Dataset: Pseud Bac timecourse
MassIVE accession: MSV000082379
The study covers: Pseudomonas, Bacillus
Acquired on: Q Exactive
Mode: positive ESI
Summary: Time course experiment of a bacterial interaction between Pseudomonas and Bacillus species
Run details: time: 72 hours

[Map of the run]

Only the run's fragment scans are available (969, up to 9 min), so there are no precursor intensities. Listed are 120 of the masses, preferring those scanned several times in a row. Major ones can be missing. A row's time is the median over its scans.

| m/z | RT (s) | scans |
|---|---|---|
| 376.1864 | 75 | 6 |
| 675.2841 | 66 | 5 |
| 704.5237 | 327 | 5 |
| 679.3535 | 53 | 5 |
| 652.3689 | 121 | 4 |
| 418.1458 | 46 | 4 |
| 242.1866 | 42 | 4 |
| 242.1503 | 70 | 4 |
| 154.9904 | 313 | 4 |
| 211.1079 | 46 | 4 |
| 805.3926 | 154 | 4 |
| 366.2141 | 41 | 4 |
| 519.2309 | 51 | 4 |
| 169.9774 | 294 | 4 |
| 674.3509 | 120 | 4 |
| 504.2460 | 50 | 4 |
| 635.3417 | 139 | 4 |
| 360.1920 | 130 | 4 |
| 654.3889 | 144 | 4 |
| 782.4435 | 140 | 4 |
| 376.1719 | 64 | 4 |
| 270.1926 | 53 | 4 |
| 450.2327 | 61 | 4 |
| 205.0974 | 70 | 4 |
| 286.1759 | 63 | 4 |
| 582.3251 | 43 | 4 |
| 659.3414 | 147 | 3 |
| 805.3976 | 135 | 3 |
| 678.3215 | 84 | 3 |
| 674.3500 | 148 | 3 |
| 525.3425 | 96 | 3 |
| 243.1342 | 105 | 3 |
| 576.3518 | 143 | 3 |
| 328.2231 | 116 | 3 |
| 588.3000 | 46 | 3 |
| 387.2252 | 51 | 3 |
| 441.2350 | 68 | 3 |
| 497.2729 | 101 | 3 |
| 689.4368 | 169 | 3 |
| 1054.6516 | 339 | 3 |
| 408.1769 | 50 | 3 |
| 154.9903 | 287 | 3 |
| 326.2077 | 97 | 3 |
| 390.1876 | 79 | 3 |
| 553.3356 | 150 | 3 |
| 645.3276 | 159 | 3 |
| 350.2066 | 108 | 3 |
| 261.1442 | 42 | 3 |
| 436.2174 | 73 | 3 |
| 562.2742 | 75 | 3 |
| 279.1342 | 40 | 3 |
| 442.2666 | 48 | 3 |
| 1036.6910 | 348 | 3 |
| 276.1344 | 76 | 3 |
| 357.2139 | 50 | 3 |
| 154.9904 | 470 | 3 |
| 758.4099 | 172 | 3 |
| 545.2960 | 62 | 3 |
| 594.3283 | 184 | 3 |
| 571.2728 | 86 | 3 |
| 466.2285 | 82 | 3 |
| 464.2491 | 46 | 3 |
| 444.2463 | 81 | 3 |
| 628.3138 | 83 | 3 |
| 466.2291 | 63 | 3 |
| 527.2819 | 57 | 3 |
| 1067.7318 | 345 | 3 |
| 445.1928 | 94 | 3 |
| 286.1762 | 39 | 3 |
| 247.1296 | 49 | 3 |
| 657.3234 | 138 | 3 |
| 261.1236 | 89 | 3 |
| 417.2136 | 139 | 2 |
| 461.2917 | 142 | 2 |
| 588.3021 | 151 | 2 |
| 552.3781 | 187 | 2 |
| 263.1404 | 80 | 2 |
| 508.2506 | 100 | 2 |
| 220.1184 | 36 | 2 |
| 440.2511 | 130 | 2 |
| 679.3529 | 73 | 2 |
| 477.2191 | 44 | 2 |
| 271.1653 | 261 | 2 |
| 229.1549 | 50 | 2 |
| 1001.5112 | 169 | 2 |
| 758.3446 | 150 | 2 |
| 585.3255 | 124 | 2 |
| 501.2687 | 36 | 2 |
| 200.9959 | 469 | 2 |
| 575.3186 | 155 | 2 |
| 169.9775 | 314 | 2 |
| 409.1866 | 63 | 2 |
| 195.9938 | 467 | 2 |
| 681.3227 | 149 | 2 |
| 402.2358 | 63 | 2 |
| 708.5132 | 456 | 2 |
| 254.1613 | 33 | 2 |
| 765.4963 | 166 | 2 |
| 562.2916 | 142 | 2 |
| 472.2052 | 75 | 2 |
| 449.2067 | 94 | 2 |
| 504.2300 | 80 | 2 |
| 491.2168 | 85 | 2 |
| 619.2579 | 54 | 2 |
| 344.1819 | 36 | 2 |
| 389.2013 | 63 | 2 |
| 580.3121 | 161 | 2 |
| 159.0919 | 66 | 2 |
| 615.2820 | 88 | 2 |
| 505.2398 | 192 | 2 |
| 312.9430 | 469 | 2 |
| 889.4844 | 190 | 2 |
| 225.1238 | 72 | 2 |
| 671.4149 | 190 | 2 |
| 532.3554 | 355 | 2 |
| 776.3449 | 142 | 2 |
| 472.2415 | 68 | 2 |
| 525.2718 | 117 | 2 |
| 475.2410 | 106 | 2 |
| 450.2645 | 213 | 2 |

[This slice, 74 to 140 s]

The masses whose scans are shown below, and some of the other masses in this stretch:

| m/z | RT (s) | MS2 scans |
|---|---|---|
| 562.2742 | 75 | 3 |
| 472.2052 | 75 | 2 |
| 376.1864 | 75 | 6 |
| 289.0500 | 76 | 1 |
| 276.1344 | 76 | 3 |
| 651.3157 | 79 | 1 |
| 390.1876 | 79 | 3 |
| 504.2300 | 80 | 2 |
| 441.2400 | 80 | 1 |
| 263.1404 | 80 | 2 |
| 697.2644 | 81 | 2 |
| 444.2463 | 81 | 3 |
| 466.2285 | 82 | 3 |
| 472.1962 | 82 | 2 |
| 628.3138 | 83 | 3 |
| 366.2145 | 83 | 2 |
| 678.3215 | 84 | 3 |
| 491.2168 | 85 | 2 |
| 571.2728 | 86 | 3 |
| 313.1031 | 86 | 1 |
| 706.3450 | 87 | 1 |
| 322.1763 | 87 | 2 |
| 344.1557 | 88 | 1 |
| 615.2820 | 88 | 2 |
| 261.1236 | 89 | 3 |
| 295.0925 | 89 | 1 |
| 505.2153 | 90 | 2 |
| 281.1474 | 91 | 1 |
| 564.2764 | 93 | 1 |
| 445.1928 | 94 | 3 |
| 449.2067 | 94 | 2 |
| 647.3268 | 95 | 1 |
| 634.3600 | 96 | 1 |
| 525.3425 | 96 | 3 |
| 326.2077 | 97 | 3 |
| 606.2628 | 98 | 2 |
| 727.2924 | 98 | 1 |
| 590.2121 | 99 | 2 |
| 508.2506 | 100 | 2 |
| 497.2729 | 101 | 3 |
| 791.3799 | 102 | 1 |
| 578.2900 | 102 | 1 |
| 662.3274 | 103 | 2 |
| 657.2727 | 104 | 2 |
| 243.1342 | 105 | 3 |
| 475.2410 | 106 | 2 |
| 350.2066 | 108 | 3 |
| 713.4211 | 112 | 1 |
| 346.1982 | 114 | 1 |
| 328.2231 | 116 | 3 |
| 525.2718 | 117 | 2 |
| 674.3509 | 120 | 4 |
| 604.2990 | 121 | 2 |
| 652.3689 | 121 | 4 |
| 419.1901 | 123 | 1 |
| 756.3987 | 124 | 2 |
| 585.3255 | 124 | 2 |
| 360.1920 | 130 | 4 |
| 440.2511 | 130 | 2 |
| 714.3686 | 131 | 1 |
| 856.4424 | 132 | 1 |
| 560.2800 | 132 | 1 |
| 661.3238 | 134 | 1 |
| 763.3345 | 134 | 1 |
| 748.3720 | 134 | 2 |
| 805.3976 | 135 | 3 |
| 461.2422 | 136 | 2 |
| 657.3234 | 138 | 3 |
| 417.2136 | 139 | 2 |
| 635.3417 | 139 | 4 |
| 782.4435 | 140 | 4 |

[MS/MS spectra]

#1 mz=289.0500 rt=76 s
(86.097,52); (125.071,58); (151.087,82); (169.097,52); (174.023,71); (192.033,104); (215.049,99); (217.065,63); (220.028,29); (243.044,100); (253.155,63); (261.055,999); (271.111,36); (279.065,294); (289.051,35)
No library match. Formula candidates: C10H13N2O6S+, score 0.35. Losses from the precursor: CO to 261.055. Low-mass fragments fit 169.097 C8H13N2O2+, 151.087 C8H11N2O+, 125.071 C6H9N2O+, 86.097 C5H12N+.

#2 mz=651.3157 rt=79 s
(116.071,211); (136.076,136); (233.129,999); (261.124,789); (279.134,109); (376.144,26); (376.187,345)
Likely formula C33H42N6O8 ([M+H]+, ion C33H43N6O8+).
Fragment ions:
376.187: C19H26N3O5+
279.134: C14H19N2O4+
261.124: C14H17N2O3+
233.129: C13H17N2O2+
136.076: C8H10NO+
116.071: C5H10NO2+

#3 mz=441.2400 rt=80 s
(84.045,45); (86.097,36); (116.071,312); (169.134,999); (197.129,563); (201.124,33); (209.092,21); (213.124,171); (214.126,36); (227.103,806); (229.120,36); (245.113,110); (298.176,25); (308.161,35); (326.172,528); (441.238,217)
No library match. No confident formula. Low-mass fragments fit 169.134 C9H17N2O+, 116.071 C5H10NO2+.

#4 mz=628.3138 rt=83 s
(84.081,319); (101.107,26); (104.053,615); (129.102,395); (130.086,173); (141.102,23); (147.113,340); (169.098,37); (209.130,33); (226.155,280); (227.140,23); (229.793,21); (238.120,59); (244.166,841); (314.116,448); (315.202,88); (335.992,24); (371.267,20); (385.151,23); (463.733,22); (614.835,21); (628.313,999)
The ion is C27H46N7O8S+.
Fragment ions:
628.313: C27H46N7O8S+ precursor
314.116: C13H20N3O4S+
244.166: C11H22N3O3+
238.120: C11H16N3O3+
226.155: C11H20N3O2+
169.098: C8H13N2O2+
147.113: C6H15N2O2+
130.086: C6H12NO2+
129.102: C6H13N2O+
104.053: C4H10NS+
84.081: C5H10N+

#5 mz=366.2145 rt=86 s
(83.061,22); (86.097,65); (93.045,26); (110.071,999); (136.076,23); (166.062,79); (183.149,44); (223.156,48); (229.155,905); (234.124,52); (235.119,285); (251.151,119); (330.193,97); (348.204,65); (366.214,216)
Likely formula C17H27N5O4 ([M+H]+, ion C17H28N5O4+).
Possible structures for C17H27N5O4 [M+H]+ (probability):
29% CC(C)CC(NC(=O)C1CCCN1C(=O)C(N)Cc1cnc[nH]1)C(=O)O
21% CCC(C)C(NC(=O)C1CCCN1C(=O)C(N)Cc1cnc[nH]1)C(=O)O
50% other
Fragment ions:
366.214: C17H28N5O4+ precursor
348.204: C17H26N5O3+ (H2O lost)
330.193: C17H24N5O2+ (2 H2O lost)
251.151: C12H19N4O2+
235.119: C11H15N4O2+
234.124: C12H16N3O2+
229.155: C11H21N2O3+
223.156: C11H19N4O+
183.149: C10H19N2O+
166.062: C7H8N3O2+
110.071: C5H8N3+
86.097: C5H12N+

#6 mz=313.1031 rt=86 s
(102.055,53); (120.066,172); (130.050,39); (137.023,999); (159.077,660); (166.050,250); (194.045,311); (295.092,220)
[M+H]+ of C13H16N2O7; a weak lead is CC(O)C(NC(=O)CNC(=O)c1cccc(O)c1O)C(=O)O or something close to it.
Fragment ions:
295.092: C13H15N2O6+ (H2O lost)
194.045: C9H8NO4+
166.050: C8H8NO3+
159.077: C6H11N2O3+
137.023: C7H5O3+
120.066: C4H10NO3+
102.055: C4H8NO2+

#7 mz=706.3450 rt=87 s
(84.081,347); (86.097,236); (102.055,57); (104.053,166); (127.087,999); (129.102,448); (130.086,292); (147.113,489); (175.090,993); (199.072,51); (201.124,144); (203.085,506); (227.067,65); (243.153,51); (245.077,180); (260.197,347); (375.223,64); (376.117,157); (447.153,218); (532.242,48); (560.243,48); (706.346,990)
Likely formula C29H51N7O11S ([M+H]+, ion C29H52N7O11S+).
Fragment ions:
706.346: C29H52N7O11S+ precursor
260.197: C12H26N3O3+
245.077: C9H13N2O6+
243.153: C12H23N2OS+
227.067: C9H11N2O5+
201.124: C9H17N2O3+
175.090: C7H15N2OS+
147.113: C6H15N2O2+
130.086: C6H12NO2+
129.102: C6H13N2O+
127.087: C6H11N2O+
104.053: C4H10NS+
102.055: C4H8NO2+
86.097: C5H12N+
84.081: C5H10N+

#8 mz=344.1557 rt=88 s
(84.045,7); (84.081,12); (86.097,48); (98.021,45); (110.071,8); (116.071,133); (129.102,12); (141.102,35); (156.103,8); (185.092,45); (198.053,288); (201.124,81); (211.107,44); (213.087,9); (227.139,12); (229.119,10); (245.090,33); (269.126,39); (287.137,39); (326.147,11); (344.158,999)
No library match. Formula candidates: C13H22N5O6+, score 0.26. Low-mass fragments fit 141.102 C7H13N2O+, 116.071 C5H10NO2+, 86.097 C5H12N+.

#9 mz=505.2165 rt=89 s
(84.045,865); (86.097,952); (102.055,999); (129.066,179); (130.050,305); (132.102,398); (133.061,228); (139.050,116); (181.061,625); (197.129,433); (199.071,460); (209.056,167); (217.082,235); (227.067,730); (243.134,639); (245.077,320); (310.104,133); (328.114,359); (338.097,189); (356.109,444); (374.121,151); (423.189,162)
Likely formula C20H32N4O11 ([M+H]+, ion C20H33N4O11+).
Fragment ions:
423.189: C19H27N4O7+
356.109: C14H18N3O8+
328.114: C13H18N3O7+
310.104: C13H16N3O6+
245.077: C9H13N2O6+
243.134: C11H19N2O4+
227.067: C9H11N2O5+
217.082: C8H13N2O5+
209.056: C9H9N2O4+
199.071: C8H11N2O4+
197.129: C10H17N2O2+
181.061: C8H9N2O3+
139.050: C6H7N2O2+
133.061: C4H9N2O3+
132.102: C6H14NO2+
130.050: C5H8NO3+
129.066: C5H9N2O2+
102.055: C4H8NO2+
86.097: C5H12N+
84.045: C4H6NO+

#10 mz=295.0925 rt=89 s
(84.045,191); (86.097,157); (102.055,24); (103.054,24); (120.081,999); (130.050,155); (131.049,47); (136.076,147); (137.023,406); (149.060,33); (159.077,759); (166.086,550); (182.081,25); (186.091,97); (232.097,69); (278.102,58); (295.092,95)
Elutes with scan 6, and together they fit one molecule, C13H16N2O7, as [M+H]+ there and [M+H-H2O]+ here. That would make the ion C13H15N2O6+.
Fragment ions:
295.092: C13H15N2O6+ precursor
186.091: C12H12NO+
166.086: C9H12NO2+
159.077: C6H11N2O3+
137.023: C7H5O3+
136.076: C8H10NO+
131.049: C9H7O+
130.050: C5H8NO3+
120.081: C8H10N+
84.045: C4H6NO+

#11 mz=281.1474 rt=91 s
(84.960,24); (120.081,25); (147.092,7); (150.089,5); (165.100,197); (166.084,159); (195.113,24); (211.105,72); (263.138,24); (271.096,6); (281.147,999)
Likely formula C12H22N2O4 ([M+Na]+, ion C12H22N2NaO4+).
Possible structures for C12H22N2O4 [M+Na]+ (probability):
21% CCCC(=O)NC(CCCCNC(C)=O)C(=O)O (in silico)
79% other
Fragment ions:
281.147: C12H22N2NaO4+ precursor
211.105: C8H16N2NaO3+ (C4H6O lost)
195.113: C10H15N2O2+
166.084: C7H13NNaO2+
165.100: C7H14N2NaO+
120.081: C8H10N+

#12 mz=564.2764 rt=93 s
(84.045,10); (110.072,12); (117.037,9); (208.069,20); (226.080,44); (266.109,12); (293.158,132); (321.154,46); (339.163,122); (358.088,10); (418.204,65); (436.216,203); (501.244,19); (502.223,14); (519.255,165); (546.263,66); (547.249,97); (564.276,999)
Likely formula C23H39N7O8 ([M+Na]+, ion C23H39N7NaO8+). Class: Polypeptides.
Fragment ions:
564.276: C23H39N7NaO8+ precursor
547.249: C23H36N6NaO8+ (NH3 lost)
519.255: C22H36N6NaO7+ (CH3NO lost)
501.244: C22H34N6NaO6+ (CH5NO2 lost)
418.204: C15H28N7O7+
266.109: C7H16N5O6+
226.080: C7H13N3NaO4+
208.069: C7H11N3NaO3+
110.072: C5H8N3+
84.045: C4H6NO+

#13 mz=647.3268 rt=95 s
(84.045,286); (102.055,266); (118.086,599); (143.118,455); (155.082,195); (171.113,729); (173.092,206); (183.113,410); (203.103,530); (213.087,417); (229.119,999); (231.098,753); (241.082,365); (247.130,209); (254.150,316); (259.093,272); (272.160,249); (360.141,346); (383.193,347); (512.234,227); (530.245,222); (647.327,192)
Likely formula C27H46N6O12 ([M+H]+, ion C27H47N6O12+).
Fragment ions:
647.327: C27H47N6O12+ precursor
530.245: C22H36N5O10+
512.234: C22H34N5O9+
383.193: C17H27N4O6+
360.141: C14H22N3O8+
272.160: C12H22N3O4+
254.150: C12H20N3O3+
241.082: C10H13N2O5+
229.119: C10H17N2O4+
213.087: C9H13N2O4+
203.103: C8H15N2O4+
183.113: C9H15N2O2+
173.092: C7H13N2O3+
171.113: C8H15N2O2+
155.082: C7H11N2O2+
143.118: C7H15N2O+
118.086: C5H12NO2+
102.055: C4H8NO2+
84.045: C4H6NO+

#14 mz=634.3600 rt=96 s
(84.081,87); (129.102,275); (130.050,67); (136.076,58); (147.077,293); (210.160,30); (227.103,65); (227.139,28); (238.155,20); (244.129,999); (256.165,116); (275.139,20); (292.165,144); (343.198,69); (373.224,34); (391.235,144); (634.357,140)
Likely formula C30H47N7O8 ([M+H]+, ion C30H48N7O8+).
Possible structures for C30H47N7O8 [M+H]+ (probability):
21% CC(C)C(NC(=O)C(CCCCN)NC(=O)C(N)Cc1ccc(O)cc1)C(=O)N1CCCC1C(=O)NC(CCC(N)=O)C(=O)O (in silico)
4% CC(C)C(NC(=O)C(Cc1ccc(O)cc1)NC(=O)C(N)CCCCN)C(=O)N1CCCC1C(=O)NC(CCC(N)=O)C(=O)O (in silico)
75% other
Fragment ions:
634.357: C30H48N7O8+ precursor
391.235: C20H31N4O4+
343.198: C15H27N4O5+
292.165: C15H22N3O3+
256.165: C12H22N3O3+
244.129: C10H18N3O4+
147.077: C5H11N2O3+
136.076: C8H10NO+
130.050: C5H8NO3+
129.102: C6H13N2O+
84.081: C5H10N+

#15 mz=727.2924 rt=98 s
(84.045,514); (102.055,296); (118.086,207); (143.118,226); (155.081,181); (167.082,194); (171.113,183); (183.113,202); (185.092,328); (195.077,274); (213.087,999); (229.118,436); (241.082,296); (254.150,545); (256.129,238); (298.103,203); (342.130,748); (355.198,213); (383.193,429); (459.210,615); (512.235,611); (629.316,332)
Likely formula C27H47N6O15P ([M+H]+, ion C27H48N6O15P+).
Possible structures for C27H47N6O15P [M+H]+ (probability):
13% CC(NC(=O)C(N)C(C)C)C(=O)NC(C(=O)NC(CCC(=O)O)C(=O)NC(CCC(=O)O)C(=O)NC(C(=O)O)C(C)C)C(C)OP(=O)(O)O (in silico)
87% other
Fragment ions:
629.316: C27H45N6O11+ (H3PO4 lost)
298.103: C12H16N3O6+
256.129: C11H18N3O4+
254.150: C12H20N3O3+
241.082: C10H13N2O5+
213.087: C9H13N2O4+
195.077: C9H11N2O3+
183.113: C9H15N2O2+
167.082: C8H11N2O2+
143.118: C7H15N2O+
118.086: C5H12NO2+
102.055: C4H8NO2+
84.045: C4H6NO+

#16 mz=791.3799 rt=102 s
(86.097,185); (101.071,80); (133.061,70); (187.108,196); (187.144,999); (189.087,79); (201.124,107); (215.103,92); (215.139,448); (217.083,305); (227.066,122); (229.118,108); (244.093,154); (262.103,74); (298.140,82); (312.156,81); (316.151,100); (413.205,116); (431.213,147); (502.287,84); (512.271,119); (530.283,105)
Likely formula C32H54N8O15 ([M+H]+, ion C32H55N8O15+).
Fragment ions:
530.283: C23H40N5O9+
316.151: C13H22N3O6+
312.156: C14H22N3O5+
298.140: C13H20N3O5+
262.103: C9H16N3O6+
244.093: C9H14N3O5+
229.118: C10H17N2O4+
227.066: C9H11N2O5+
215.139: C10H19N2O3+
215.103: C9H15N2O4+
201.124: C9H17N2O3+
187.144: C9H19N2O2+
187.108: C8H15N2O3+
133.061: C4H9N2O3+
101.071: C4H9N2O+
86.097: C5H12N+

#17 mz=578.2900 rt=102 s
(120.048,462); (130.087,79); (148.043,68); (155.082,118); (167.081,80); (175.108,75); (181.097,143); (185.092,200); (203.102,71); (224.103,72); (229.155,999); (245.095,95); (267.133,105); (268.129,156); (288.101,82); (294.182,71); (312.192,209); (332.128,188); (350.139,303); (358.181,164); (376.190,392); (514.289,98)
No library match. Formula candidates: C29H44N3O7S+, score 0.53. The first would be C29H43N3O7S as [M+H]+. Under C29H44N3O7S+: fragments: 376.190 C16H30N3O5S+, 358.181 C16H28N3O4S+, 350.139 C13H24N3O6S+, 332.128 C13H22N3O5S+, 312.192 C15H26N3O4+, 294.182 C15H24N3O3+, 268.129 C12H18N3O4+, 267.133 C13H19N2O4+, 229.155 C11H21N2O3+, 224.103 C10H14N3O3+, 203.102 C8H15N2O4+, 185.092 C8H13N2O3+, 181.097 C9H13N2O2+, 175.108 C7H15N2O3+, 167.081 C8H11N2O2+, 155.082 C7H11N2O2+, 148.043 C5H10NO2S+, 130.087 C6H12NO2+, 120.048 C4H10NOS+.

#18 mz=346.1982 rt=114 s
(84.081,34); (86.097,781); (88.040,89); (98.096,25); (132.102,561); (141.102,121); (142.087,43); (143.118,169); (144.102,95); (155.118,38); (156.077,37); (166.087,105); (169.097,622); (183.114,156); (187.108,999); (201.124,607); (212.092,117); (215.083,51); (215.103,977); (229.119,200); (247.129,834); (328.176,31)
Best ion formula, uncertain: C15H28N3O6+.
Possible structures for C15H27N3O6 [M+H]+ (probability):
4% Leu-Asp-Val, CC(C)CC(N)C(=O)NC(CC(=O)O)C(=O)NC(C(=O)O)C(C)C
4% Ile-Asp-Val, CCC(C)C(N)C(=O)NC(CC(=O)O)C(=O)NC(C(=O)O)C(C)C
4% Val-Asp-Ile, CCC(C)C(NC(=O)C(CC(=O)O)NC(=O)C(N)C(C)C)C(=O)O
3% Val-Asp-Leu, CC(C)CC(NC(=O)C(CC(=O)O)NC(=O)C(N)C(C)C)C(=O)O
85% other
Fragment ions:
247.129: C10H19N2O5+ (C5H9NO lost)
229.119: C10H17N2O4+
215.103: C9H15N2O4+
215.083: C12H11N2O2+
212.092: C10H14NO4+
201.124: C9H17N2O3+
187.108: C8H15N2O3+
183.114: C9H15N2O2+
169.097: C8H13N2O2+
166.087: C9H12NO2+
144.102: C7H14NO2+
143.118: C7H15N2O+
142.087: C7H12NO2+
141.102: C7H13N2O+
132.102: C6H14NO2+
88.040: C3H6NO2+
86.097: C5H12N+

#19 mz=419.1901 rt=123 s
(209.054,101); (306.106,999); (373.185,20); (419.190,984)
Best ion formula, uncertain: C23H31O5S+. Possibly formed in the source.

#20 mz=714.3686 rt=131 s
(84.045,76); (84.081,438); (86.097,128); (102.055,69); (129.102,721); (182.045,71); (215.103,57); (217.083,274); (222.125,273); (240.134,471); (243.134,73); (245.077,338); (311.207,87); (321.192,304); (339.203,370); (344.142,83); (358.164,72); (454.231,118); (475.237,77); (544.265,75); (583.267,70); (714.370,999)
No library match. No confident formula. Low-mass fragments fit 129.102 C6H13N2O+, 102.055 C4H8NO2+, 86.097 C5H12N+, 84.081 C5H10N+, 84.045 C4H6NO+.

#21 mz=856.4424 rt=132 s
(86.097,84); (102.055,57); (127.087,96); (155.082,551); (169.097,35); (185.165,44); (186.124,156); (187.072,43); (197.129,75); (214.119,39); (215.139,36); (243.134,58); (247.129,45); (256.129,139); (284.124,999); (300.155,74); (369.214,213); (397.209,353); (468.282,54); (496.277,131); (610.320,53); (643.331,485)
Likely formula C37H61N9O14 ([M+H]+, ion C37H62N9O14+).
Fragment ions:
300.155: C13H22N3O5+
284.124: C12H18N3O5+
256.129: C11H18N3O4+
247.129: C10H19N2O5+
243.134: C11H19N2O4+
197.129: C10H17N2O2+
187.072: C7H11N2O4+
186.124: C8H16N3O2+
185.165: C10H21N2O+
155.082: C7H11N2O2+
127.087: C6H11N2O+
102.055: C4H8NO2+
86.097: C5H12N+

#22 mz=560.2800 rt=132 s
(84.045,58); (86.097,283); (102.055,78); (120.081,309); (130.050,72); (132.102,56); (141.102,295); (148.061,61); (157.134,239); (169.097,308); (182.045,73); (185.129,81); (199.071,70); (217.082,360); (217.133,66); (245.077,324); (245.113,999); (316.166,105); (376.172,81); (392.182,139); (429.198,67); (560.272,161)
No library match. Formula candidates: C29H42N3O6S+, score 0.34. Low-mass fragments fit 169.097 C8H13N2O2+, 157.134 C8H17N2O+, 148.061 C5H10NO4+, 141.102 C7H13N2O+, 132.102 C6H14NO2+, 130.050 C5H8NO3+, 120.081 C8H10N+, 102.055 C4H8NO2+, 86.097 C5H12N+, 84.045 C4H6NO+.

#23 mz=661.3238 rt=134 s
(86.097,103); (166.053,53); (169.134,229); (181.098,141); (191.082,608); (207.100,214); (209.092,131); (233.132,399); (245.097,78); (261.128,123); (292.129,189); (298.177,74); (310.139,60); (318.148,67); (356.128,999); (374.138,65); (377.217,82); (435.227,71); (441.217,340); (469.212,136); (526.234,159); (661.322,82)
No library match. Formula candidates: C36H45N4O8+, score 0.23. Low-mass fragments fit 169.134 C9H17N2O+, 86.097 C5H12N+.

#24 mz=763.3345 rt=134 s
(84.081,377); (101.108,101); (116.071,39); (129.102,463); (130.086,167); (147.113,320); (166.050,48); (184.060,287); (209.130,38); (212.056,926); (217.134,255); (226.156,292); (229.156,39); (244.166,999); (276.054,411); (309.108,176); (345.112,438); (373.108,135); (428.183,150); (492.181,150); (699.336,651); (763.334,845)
Best ion formula, uncertain: C35H51N6O11S+.
Fragment ions:
763.334: C35H51N6O11S+ precursor
492.181: C23H30N3O7S+
309.108: C14H17N2O6+
276.054: C10H14NO6S+
244.166: C11H22N3O3+
226.156: C11H20N3O2+
217.134: C13H17N2O+
212.056: C9H10NO5+
184.060: C8H10NO4+
166.050: C8H8NO3+
147.113: C6H15N2O2+
130.086: C6H12NO2+
129.102: C6H13N2O+
101.108: C5H13N2+
84.081: C5H10N+

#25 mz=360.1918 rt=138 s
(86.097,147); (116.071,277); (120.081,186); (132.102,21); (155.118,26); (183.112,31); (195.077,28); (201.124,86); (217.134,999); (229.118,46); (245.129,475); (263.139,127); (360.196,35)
Likely Pro-Phe-Pro, O=C(NC(Cc1ccccc1)C(=O)N1CCCC1C(=O)O)C1CCCN1 or a close isomer (C19H25N3O4, [M+H]+).
Fragment ions:
360.196: C19H26N3O4+ precursor
263.139: C14H19N2O3+ (C5H7NO lost)
245.129: C14H17N2O2+
229.118: C10H17N2O4+
217.134: C13H17N2O+
201.124: C9H17N2O3+
120.081: C8H10N+
116.071: C5H10NO2+
86.097: C5H12N+

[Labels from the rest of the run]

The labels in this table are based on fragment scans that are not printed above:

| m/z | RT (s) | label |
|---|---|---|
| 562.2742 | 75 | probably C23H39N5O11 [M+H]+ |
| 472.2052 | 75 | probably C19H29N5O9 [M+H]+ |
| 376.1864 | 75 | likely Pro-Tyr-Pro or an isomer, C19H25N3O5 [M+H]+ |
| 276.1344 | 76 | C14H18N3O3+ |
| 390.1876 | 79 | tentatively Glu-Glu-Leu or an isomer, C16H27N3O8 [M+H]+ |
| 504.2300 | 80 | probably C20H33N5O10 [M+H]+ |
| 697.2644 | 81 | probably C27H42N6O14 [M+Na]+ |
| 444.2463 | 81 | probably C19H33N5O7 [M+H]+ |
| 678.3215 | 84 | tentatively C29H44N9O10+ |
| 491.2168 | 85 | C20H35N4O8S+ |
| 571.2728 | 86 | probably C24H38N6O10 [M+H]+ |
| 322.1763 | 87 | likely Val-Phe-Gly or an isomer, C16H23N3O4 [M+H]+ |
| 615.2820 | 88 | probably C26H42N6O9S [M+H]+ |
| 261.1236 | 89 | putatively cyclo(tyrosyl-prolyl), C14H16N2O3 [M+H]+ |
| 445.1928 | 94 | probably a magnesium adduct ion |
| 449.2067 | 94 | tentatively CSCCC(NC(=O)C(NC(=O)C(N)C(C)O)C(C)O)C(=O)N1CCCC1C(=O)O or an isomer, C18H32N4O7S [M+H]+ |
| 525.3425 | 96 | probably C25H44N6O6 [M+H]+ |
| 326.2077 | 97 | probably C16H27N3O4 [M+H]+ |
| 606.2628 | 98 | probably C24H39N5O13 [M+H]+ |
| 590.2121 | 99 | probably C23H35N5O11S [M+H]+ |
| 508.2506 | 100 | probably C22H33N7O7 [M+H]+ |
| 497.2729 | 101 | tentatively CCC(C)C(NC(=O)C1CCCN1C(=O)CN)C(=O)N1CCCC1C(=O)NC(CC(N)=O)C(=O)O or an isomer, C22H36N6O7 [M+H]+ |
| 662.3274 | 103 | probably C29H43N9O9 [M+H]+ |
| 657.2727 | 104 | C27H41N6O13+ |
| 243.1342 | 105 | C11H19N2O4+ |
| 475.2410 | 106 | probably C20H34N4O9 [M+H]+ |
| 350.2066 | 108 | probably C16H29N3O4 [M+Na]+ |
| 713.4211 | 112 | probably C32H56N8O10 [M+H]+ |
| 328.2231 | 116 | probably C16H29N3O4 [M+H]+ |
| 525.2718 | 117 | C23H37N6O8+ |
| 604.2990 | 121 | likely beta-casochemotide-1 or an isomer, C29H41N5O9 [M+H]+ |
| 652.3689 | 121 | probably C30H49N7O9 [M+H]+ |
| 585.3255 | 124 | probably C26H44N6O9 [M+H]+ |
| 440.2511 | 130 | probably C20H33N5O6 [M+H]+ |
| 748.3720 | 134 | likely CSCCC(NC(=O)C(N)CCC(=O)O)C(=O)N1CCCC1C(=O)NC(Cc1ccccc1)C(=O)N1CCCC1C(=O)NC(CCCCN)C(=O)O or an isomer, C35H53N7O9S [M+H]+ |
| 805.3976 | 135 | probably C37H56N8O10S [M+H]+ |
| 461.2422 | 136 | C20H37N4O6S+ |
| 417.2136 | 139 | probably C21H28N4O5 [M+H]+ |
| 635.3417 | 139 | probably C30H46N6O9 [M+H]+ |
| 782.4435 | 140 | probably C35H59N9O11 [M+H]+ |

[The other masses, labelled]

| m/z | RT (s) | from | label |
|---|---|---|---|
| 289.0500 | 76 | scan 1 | not assigned |
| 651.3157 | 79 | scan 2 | probably C33H42N6O8 [M+H]+ |
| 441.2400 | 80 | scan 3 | not assigned |
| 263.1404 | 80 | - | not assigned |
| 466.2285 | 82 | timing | probably [M+Na]+ of the molecule that gives 444.2463 (C19H33N5O7) |
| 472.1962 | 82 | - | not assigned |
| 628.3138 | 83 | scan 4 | C27H46N7O8S+ |
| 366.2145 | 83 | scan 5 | probably C17H27N5O4 [M+H]+ |
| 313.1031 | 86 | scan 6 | tentatively CC(O)C(NC(=O)CNC(=O)c1cccc(O)c1O)C(=O)O or an isomer, C13H16N2O7 [M+H]+ |
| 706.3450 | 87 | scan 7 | probably C29H51N7O11S [M+H]+ |
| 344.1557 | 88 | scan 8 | not assigned |
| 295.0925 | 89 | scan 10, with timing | probably [M+H-H2O]+ of the molecule that gives 313.1031 (tentatively CC(O)C(NC(=O)CNC(=O)c1cccc(O)c1O)C(=O)O or an isomer) |
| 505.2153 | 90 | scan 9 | probably C20H32N4O11 [M+H]+ |
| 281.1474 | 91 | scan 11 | probably C12H22N2O4 [M+Na]+ |
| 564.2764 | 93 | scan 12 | probably C23H39N7O8 [M+Na]+ |
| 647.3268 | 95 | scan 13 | probably C27H46N6O12 [M+H]+ |
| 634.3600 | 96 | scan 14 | probably C30H47N7O8 [M+H]+ |
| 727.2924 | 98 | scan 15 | probably C27H47N6O15P [M+H]+ |
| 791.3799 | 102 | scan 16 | probably C32H54N8O15 [M+H]+ |
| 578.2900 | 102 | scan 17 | not assigned |
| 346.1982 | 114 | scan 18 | tentatively C15H28N3O6+ |
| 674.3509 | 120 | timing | probably [M+Na]+ of the molecule that gives 652.3689 (C30H49N7O9) |
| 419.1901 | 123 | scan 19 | tentatively C23H31O5S+ |
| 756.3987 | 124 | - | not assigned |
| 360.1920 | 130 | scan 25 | likely Pro-Phe-Pro or an isomer, C19H25N3O4 [M+H]+ |
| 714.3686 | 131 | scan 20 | not assigned |
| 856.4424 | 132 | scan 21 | probably C37H61N9O14 [M+H]+ |
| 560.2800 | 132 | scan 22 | not assigned |
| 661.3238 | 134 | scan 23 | not assigned |
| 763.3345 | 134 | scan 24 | tentatively C35H51N6O11S+ |
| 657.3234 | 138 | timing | probably [M+Na]+ of the molecule that gives 635.3417 (C30H46N6O9) |

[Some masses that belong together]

- At 81 s, 2 masses probably come from one molecule, C19H33N5O7: 444.2463 [M+H]+ and 466.2285 [M+Na]+.
- At 86 s, 2 masses probably come from one molecule, tentatively CC(O)C(NC(=O)CNC(=O)c1cccc(O)c1O)C(=O)O or an isomer (C13H16N2O7): 313.1031 [M+H]+ and 295.0925 [M+H-H2O]+.
- At 121 s, 2 masses probably come from one molecule, C30H49N7O9: 652.3689 [M+H]+ and 674.3509 [M+Na]+.
- At 139 s, 2 masses probably come from one molecule, C30H46N6O9: 635.3417 [M+H]+ and 657.3234 [M+Na]+.